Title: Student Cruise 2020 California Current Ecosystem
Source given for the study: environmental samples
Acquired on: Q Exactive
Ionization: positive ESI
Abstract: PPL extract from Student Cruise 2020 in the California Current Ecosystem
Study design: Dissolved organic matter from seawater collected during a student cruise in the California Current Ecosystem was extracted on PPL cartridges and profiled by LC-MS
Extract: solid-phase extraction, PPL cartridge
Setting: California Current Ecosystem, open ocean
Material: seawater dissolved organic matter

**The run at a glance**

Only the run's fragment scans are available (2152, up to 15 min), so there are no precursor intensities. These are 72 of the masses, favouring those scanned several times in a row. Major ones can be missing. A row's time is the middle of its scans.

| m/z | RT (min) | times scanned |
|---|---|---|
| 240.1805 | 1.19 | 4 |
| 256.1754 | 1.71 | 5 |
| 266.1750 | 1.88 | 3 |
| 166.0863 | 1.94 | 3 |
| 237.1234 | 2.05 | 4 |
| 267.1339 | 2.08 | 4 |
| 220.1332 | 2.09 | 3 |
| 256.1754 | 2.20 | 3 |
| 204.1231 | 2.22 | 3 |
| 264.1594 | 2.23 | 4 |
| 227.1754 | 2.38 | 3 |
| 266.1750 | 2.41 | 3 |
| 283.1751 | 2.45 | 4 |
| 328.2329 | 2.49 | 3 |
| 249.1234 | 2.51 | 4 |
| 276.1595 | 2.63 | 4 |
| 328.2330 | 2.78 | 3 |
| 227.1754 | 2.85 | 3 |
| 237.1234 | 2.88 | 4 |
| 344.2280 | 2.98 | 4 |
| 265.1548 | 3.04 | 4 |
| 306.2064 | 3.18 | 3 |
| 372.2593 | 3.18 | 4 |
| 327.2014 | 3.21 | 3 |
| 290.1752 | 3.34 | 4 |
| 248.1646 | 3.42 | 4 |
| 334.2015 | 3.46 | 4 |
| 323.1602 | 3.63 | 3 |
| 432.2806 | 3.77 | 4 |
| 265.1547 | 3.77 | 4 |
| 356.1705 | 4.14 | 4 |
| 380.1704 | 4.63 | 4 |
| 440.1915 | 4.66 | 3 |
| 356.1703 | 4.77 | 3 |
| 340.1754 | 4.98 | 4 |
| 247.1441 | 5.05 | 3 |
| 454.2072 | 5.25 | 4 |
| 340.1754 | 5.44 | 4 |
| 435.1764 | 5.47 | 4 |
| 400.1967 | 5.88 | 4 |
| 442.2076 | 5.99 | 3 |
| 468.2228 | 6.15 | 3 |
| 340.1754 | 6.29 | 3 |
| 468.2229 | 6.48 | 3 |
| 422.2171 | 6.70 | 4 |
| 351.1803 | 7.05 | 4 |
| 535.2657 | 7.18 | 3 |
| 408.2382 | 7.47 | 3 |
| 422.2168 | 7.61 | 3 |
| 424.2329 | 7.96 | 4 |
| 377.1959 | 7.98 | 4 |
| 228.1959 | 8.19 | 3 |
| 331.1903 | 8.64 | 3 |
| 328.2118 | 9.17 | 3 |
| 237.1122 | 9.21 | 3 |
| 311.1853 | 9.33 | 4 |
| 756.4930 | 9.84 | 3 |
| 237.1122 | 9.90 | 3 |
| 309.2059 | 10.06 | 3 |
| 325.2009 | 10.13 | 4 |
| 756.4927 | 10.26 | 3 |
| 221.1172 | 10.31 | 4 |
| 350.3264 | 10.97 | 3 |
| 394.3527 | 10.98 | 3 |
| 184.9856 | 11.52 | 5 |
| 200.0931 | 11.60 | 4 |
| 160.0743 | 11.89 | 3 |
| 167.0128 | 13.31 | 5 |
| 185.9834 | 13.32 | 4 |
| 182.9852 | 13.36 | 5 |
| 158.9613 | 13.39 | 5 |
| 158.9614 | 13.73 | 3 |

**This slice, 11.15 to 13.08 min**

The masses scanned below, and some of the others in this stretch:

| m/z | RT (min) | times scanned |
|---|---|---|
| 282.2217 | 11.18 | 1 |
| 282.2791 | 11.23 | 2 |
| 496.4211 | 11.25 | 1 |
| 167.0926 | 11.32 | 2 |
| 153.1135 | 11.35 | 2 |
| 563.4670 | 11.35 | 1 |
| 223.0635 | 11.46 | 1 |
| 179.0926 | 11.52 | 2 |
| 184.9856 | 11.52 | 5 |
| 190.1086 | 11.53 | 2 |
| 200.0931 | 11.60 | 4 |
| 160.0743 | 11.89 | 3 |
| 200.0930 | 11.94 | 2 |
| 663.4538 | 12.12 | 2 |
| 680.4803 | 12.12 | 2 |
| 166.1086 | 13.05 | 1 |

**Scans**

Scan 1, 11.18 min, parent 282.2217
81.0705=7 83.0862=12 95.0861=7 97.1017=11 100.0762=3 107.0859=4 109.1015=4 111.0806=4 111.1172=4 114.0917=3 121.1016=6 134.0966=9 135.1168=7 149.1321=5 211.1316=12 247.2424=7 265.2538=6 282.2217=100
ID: Best ion formula, uncertain: C20H28N+.
Assigned peaks:
- 81.0705: C6H9+
- 83.0862: C6H11+
- 95.0861: C7H11+
- 97.1017: C7H13+
- 107.0859: C8H11+
- 109.1015: C8H13+
- 111.1172: C8H15+
- 121.1016: C9H13+
- 134.0966: C9H12N+
- 135.1168: C10H15+
- 149.1321: C11H17+
- 282.2217: precursor

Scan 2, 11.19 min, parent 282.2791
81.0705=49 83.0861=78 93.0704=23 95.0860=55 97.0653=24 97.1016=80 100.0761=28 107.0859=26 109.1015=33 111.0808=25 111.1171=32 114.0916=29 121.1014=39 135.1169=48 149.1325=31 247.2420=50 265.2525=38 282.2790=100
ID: Composition C18H36NO+; not identified further. Class: Fatty Acyls.
Assigned peaks:
- 81.0705: C6H9+
- 83.0861: C6H11+
- 93.0704: C7H9+
- 95.0860: C7H11+
- 97.0653: C6H9O+
- 97.1016: C7H13+
- 100.0761: C5H10NO+
- 107.0859: C8H11+
- 109.1015: C8H13+
- 111.0808: C7H11O+
- 111.1171: C8H15+
- 114.0916: C6H12NO+
- 121.1014: C9H13+
- 135.1169: C10H15+
- 149.1325: C11H17+
- 247.2420: C18H31+ (H2O + NH3 lost)
- 282.2790: precursor

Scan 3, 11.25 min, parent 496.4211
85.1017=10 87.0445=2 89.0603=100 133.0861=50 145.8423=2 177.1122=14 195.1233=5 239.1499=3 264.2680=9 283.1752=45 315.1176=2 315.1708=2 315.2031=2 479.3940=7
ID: Ion C26H58NO7+, likely [M+NH4]+ of C26H54O7; structure open.
Assigned peaks:
- 85.1017: C6H13+
- 195.1233: C8H19O5+
- 283.1752: C12H27O7+

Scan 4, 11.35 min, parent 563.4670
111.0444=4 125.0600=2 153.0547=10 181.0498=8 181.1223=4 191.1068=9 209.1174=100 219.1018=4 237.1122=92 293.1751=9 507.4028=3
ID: Composition C35H63O5+; not identified further.
Assigned peaks:
- 111.0444: C6H7O2+
- 153.0547: C8H9O3+
- 181.0498: C9H9O4+
- 181.1223: C11H17O2+
- 191.1068: C12H15O2+
- 209.1174: C12H17O3+
- 219.1018: C13H15O3+
- 237.1122: C13H17O4+
- 293.1751: C17H25O4+

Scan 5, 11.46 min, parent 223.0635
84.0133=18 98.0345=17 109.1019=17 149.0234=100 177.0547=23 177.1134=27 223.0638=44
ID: Unassigned.

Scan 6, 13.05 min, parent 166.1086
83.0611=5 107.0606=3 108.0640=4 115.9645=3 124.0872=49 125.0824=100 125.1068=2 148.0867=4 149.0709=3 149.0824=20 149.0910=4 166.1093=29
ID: Composition C7H12N5+; not identified further.
Assigned peaks:
- 83.0611: C4H7N2+ (C3H5N3 lost)
- 124.0872: C6H10N3+ (CH2N2 lost)
- 125.0824: C5H9N4+ (C2H3N lost)
- 149.0824: C7H9N4+ (NH3 lost)
- 166.1093: precursor

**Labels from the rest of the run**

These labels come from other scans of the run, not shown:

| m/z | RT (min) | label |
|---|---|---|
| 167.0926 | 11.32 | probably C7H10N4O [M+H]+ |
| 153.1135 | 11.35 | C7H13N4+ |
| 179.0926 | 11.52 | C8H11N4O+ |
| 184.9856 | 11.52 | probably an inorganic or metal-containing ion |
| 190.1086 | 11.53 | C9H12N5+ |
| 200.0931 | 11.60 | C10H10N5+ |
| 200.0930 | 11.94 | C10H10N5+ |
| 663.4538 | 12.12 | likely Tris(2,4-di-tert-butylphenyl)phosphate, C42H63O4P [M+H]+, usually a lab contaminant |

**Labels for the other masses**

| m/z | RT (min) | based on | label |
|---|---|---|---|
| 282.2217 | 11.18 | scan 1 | tentatively C20H28N+ |
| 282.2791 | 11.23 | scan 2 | C18H36NO+ |
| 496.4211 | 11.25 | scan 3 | probably C26H54O7 [M+NH4]+, in a PEG-type series, so probably a contaminant |
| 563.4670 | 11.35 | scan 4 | C35H63O5+ |
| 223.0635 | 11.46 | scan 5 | unknown |
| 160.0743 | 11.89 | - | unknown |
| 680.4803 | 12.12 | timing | probably [M+NH4]+ of the molecule that gives 663.4538 (likely Tris(2,4-di-tert-butylphenyl)phosphate), usually a lab contaminant |
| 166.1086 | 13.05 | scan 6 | C7H12N5+ |

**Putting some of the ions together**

- At 12.12 min, 2 masses probably come from one molecule, likely Tris(2,4-di-tert-butylphenyl)phosphate (C42H63O4P), usually a lab contaminant: 663.4538 [M+H]+ and 680.4803 [M+NH4]+.